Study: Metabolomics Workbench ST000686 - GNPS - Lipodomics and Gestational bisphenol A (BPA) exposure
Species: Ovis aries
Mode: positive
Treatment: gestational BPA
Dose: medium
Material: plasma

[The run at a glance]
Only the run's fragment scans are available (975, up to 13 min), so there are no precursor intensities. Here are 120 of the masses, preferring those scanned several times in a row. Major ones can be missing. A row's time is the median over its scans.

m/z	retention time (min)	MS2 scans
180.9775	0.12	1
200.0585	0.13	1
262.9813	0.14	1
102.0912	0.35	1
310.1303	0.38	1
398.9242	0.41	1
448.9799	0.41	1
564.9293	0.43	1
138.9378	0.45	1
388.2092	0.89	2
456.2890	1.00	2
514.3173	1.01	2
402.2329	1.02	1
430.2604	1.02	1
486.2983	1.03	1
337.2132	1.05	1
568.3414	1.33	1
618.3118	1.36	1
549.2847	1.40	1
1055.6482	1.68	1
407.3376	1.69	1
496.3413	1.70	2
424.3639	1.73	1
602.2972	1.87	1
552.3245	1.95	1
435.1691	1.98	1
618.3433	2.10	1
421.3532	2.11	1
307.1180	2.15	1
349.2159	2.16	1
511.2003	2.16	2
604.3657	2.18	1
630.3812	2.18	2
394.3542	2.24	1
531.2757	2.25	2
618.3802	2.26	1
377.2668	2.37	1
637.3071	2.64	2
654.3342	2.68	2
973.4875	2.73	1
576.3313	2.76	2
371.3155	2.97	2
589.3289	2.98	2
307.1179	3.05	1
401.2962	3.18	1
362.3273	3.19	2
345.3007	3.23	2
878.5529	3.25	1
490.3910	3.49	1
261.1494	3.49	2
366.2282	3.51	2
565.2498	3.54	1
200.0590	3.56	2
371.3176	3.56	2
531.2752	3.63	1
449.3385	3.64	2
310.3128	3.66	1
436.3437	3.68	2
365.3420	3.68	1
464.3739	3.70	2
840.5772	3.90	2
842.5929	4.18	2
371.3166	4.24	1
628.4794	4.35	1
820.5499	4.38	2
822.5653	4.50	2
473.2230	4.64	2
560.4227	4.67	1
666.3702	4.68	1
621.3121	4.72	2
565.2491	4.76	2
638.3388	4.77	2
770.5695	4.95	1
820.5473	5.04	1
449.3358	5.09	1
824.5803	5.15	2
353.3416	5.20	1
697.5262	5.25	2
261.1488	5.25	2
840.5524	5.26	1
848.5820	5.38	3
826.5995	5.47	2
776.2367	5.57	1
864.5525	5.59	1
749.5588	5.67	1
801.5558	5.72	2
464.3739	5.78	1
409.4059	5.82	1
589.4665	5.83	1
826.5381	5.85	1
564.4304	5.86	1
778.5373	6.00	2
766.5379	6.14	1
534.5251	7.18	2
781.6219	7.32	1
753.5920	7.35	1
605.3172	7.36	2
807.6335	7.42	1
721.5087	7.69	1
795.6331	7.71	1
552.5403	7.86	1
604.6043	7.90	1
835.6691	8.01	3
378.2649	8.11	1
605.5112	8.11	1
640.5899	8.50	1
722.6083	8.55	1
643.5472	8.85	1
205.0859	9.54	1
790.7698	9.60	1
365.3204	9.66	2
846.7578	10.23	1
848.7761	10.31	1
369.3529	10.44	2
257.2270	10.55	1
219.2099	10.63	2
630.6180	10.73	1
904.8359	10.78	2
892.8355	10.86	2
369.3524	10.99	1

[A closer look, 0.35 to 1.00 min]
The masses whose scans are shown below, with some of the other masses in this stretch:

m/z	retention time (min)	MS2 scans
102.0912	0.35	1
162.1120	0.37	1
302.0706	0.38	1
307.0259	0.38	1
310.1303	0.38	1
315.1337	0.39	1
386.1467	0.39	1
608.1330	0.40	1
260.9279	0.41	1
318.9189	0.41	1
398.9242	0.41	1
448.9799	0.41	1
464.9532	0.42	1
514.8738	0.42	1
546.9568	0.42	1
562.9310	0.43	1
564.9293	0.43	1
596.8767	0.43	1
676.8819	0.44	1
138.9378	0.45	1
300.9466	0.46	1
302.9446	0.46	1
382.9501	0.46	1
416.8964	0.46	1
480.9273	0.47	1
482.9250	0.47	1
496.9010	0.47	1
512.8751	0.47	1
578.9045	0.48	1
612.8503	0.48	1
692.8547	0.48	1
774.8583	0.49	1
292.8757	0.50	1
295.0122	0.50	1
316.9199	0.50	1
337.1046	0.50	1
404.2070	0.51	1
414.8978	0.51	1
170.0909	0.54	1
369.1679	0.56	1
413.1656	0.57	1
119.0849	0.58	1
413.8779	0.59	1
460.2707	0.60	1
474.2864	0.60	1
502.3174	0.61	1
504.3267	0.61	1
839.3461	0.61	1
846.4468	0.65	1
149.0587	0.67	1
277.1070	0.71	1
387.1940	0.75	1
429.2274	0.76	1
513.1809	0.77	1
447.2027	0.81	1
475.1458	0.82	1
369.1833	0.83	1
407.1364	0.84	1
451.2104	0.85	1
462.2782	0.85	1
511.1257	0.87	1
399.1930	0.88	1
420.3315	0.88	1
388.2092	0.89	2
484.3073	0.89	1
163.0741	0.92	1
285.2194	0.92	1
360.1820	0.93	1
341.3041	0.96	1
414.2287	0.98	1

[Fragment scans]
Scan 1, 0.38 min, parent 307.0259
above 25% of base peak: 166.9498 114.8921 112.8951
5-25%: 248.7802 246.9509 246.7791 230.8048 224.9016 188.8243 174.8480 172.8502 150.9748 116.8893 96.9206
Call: Likely inorganic or metal-containing ion. Estimated probability 0.80.

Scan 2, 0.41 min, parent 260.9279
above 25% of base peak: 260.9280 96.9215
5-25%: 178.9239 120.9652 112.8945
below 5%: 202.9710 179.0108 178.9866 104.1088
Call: Likely inorganic or metal-containing ion. Estimated probability 0.80.

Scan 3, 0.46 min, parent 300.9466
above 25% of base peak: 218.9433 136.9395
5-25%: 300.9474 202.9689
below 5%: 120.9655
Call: Likely inorganic or metal-containing ion. Estimated probability 0.80.

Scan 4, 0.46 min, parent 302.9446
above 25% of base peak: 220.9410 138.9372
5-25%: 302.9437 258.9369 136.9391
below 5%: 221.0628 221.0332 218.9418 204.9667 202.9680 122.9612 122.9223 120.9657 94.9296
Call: Likely inorganic or metal-containing ion. Estimated probability 0.80.

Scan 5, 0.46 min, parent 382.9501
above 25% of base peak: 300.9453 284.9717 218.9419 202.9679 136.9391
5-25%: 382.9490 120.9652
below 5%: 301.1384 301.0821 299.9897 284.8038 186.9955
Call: Likely inorganic or metal-containing ion. Estimated probability 0.80.

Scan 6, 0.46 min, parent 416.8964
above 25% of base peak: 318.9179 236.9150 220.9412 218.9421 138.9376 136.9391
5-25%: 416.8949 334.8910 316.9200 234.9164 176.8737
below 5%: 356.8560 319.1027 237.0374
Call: Likely inorganic or metal-containing ion. Estimated probability 0.80.

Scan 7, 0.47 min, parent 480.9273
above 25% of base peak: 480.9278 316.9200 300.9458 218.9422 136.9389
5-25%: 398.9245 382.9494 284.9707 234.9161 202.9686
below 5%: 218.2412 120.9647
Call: Likely inorganic or metal-containing ion. Estimated probability 0.80.

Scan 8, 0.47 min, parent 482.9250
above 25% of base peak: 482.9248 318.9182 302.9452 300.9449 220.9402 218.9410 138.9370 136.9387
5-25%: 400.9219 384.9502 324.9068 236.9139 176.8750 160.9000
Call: Likely inorganic or metal-containing ion. Estimated probability 0.80.

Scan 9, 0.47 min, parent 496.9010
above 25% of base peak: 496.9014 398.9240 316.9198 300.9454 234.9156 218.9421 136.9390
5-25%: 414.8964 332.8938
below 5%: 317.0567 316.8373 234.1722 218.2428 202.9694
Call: Likely inorganic or metal-containing ion. Estimated probability 0.80.

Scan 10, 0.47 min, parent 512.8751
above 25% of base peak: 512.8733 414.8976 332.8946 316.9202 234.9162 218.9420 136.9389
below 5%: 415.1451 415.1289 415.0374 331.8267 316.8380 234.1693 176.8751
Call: Likely inorganic or metal-containing ion. Estimated probability 0.80.

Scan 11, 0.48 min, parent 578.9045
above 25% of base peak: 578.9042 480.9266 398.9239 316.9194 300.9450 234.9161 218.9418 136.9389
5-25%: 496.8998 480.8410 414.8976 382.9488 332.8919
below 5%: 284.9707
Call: Likely inorganic or metal-containing ion. Estimated probability 0.80.

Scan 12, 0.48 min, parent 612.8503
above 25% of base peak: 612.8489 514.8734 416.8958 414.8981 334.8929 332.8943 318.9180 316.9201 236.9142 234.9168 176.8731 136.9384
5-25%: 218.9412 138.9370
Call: Likely inorganic or metal-containing ion. Estimated probability 0.80.

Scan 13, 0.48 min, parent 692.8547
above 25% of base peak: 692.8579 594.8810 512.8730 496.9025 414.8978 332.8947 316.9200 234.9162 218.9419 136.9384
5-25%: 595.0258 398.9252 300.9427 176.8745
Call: Likely inorganic or metal-containing ion. Estimated probability 0.80.

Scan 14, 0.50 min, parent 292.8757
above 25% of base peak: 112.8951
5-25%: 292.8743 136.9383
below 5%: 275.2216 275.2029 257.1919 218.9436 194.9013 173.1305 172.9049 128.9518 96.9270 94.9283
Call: Probably not a sample metabolite as such: salt cluster ion, C2H6O6ClPNaK2+. Estimated probability 0.95.

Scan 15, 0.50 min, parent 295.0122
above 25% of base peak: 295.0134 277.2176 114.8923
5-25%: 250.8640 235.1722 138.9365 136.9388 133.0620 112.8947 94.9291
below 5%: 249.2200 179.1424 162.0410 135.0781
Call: Likely inorganic or metal-containing ion. Estimated probability 0.80.

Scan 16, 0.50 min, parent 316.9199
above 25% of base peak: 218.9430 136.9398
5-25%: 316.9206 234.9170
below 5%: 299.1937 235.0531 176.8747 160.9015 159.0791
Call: Probably not a sample metabolite as such: salt cluster ion, C4H9O8PNaK2+. Estimated probability 0.97.

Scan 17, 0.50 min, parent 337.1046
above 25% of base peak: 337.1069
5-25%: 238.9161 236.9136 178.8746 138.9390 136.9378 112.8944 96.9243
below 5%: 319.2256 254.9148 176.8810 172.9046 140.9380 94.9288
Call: Best ion formula, uncertain: C18H18NaO5+. Another ion of the same compound would help confirm this.

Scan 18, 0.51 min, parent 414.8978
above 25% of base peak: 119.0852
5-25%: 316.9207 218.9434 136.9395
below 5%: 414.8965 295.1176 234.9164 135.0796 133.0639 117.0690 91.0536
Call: Likely inorganic or metal-containing ion. A better scan would help confirm this. Estimated probability 0.60.

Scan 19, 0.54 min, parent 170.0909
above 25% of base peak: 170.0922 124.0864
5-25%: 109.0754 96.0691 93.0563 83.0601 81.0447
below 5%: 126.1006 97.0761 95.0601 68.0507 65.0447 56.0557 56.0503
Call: Ion C7H12N3O2+, likely [M+H]+ of C7H11N3O2; structure open. Estimated probability 0.87.
Chance of each structure for C7H11N3O2 [M+H]+: 31% 1-Methyl-L-histidine, Cn1cnc(CC(N)C(=O)O)c1; 5% 3-methylhistidine, Cn1cncc1CC(N)C(=O)O; 3% alpha-Methylhistidine, CC(N)(Cc1cnc[nH]1)C(=O)O; 61% other
Assigned peaks: 56.0503: C3H6N+; 68.0507: C4H6N+; 81.0447: C4H5N2+ loss of C3H7NO2; 83.0601: C4H7N2+ loss of C3H5NO2; 95.0601: C5H7N2+ loss of C2H5NO2; 97.0761: C5H9N2+ loss of C2H3NO2; 109.0754: C6H9N2+ loss of CH3NO2; 124.0864: C6H10N3+ loss of CH2O2; 170.0922: C7H12N3O2+ (precursor)

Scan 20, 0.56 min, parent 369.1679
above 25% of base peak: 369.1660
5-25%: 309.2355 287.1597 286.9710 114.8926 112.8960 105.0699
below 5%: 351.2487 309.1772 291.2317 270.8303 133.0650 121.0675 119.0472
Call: Best ion formula, uncertain: C20H26NaO5+. A better scan would help confirm this.

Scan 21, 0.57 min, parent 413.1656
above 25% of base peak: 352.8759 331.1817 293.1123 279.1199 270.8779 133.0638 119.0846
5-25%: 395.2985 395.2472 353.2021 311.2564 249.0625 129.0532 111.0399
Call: No confident formula. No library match.

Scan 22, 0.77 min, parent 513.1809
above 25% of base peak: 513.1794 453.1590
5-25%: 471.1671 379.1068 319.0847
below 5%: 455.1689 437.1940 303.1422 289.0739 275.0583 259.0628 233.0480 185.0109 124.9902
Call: Precursor loses C2H2O to 471.1671, C2H4O2 to 453.1590. Formula candidates: C24H33O10S+ 0.21. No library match.

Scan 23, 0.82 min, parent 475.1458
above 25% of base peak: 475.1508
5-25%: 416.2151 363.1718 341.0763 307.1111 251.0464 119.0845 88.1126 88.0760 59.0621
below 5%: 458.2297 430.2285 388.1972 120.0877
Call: Small ions: 88.1126 C5H14N+, 88.0760 C4H10NO+. No confident formula. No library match.

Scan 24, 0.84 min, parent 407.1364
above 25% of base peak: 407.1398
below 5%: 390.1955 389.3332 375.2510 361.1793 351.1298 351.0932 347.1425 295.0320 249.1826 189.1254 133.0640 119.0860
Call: Best ion formula, uncertain: C21H24KN2O4+. Another ion of the same compound would help confirm this.

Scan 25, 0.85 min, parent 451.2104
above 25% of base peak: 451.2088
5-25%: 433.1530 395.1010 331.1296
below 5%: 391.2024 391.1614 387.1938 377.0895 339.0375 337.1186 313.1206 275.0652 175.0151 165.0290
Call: Best ion formula, uncertain: C25H32NaO6+. Another ion of the same compound would help confirm this.

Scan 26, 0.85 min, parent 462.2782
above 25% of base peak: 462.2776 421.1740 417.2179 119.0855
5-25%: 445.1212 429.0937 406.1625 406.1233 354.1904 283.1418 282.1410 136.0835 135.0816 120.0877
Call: Precursor loses C2H7N to 417.2179. Small ions: 119.0855 C9H11+. No confident formula. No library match.

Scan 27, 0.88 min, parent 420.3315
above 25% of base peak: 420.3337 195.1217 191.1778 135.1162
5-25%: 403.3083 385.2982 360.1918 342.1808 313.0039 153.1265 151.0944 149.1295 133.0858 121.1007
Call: Ion C22H46NO6+, likely [M+NH4]+ of C22H42O6; structure open. Estimated probability 0.80.
Assigned peaks: 121.1007: C9H13+; 135.1162: C10H15+; 153.1265: C10H17O+; 191.1778: C14H23+; 195.1217: C8H19O5+; 420.3337: C22H46NO6+ (precursor)

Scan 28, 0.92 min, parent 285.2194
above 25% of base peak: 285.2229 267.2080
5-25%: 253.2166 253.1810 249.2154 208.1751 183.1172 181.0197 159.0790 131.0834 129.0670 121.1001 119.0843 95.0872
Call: Precursor loses H2O to 267.2080. No confident formula. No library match.

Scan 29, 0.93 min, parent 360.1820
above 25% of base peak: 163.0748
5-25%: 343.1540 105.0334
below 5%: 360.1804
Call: [M+NH4]+ of C20H22O5; a weak lead is Di(propylene glycol) dibenzoate, CC(COCC(C)OC(=O)c1ccccc1)OC(=O)c1ccccc1 or something close to it. Estimated probability 0.64.
Chance of each structure for C20H22O5 [M+NH4]+: 29% Di(propylene glycol) dibenzoate, CC(COCC(C)OC(=O)c1ccccc1)OC(=O)c1ccccc1; 10% 2-(2-benzoyloxypropoxy)propyl benzoate, CC(COC(=O)c1ccccc1)OCC(C)OC(=O)c1ccccc1; 8% 2-(1-benzoyloxypropan-2-yloxy)propyl benzoate, CC(COC(=O)c1ccccc1)OC(C)COC(=O)c1ccccc1; 7% 3-(3-benzoyloxypropoxy)propyl benzoate, O=C(OCCCOCCCOC(=O)c1ccccc1)c1ccccc1; 46% other
Assigned peaks: 105.0334: C7H5O+; 163.0748: C10H11O2+; 343.1540: C20H23O5+ loss of NH3; 360.1804: C20H26NO5+ (precursor)

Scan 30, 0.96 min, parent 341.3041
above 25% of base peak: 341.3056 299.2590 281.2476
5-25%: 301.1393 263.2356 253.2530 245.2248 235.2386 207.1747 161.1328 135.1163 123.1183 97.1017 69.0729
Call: Ion C21H41O3+, likely [M+H]+ of C21H40O3; structure open. Estimated probability 0.73.
Assigned peaks: 97.1017: C7H13+; 135.1163: C10H15+; 161.1328: C12H17+; 245.2248: C18H29+; 253.2530: C17H33O+ loss of C4H8O2; 263.2356: C18H31O+; 281.2476: C18H33O2+ loss of C3H8O; 299.2590: C18H35O3+ loss of C3H6; 341.3056: C21H41O3+ (precursor)

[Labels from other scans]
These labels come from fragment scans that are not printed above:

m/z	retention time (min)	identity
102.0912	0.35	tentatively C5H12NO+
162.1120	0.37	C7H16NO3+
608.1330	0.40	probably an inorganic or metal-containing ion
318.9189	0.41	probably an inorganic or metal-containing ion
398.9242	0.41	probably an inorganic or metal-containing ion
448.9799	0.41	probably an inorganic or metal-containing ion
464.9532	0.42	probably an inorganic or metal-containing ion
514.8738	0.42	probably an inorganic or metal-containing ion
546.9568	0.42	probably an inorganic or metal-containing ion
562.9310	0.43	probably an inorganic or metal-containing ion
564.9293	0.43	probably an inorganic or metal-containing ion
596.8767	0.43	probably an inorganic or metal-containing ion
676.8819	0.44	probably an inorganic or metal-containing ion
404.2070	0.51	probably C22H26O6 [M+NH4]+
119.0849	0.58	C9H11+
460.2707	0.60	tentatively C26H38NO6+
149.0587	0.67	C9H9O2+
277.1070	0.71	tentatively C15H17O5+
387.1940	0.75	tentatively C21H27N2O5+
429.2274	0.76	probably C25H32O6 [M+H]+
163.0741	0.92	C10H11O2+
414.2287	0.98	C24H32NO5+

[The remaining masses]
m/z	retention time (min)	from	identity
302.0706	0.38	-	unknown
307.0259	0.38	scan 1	probably an inorganic or metal-containing ion
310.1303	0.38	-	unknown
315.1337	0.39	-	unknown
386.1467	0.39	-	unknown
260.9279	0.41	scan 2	probably an inorganic or metal-containing ion
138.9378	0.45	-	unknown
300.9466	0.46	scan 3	probably an inorganic or metal-containing ion
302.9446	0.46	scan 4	probably an inorganic or metal-containing ion
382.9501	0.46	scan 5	probably an inorganic or metal-containing ion
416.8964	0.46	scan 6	probably an inorganic or metal-containing ion
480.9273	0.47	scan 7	probably an inorganic or metal-containing ion
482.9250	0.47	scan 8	probably an inorganic or metal-containing ion
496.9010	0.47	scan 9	probably an inorganic or metal-containing ion
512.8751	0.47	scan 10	probably an inorganic or metal-containing ion
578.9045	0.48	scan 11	probably an inorganic or metal-containing ion
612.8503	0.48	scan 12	probably an inorganic or metal-containing ion
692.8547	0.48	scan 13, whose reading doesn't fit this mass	unknown
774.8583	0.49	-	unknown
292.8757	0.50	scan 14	probably a salt cluster ion
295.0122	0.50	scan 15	probably an inorganic or metal-containing ion
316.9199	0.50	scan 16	probably a salt cluster ion
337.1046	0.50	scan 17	tentatively C18H18NaO5+
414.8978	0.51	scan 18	probably an inorganic or metal-containing ion
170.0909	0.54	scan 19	probably C7H11N3O2 [M+H]+
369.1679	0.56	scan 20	tentatively C20H26NaO5+
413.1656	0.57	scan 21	unknown
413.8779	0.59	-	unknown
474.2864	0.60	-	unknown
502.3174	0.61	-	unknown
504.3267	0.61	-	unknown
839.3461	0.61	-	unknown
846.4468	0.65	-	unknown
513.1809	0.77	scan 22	unknown
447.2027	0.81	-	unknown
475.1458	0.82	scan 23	unknown
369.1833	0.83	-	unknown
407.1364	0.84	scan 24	tentatively C21H24KN2O4+
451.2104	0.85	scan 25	tentatively C25H32NaO6+
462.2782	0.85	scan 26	unknown
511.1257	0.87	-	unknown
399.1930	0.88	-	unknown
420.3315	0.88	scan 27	probably C22H42O6 [M+NH4]+
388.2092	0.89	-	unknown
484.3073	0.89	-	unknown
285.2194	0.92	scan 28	unknown
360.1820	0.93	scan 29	tentatively Di(propylene glycol) dibenzoate or an isomer, C20H22O5 [M+NH4]+, usually a lab contaminant
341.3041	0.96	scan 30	probably C21H40O3 [M+H]+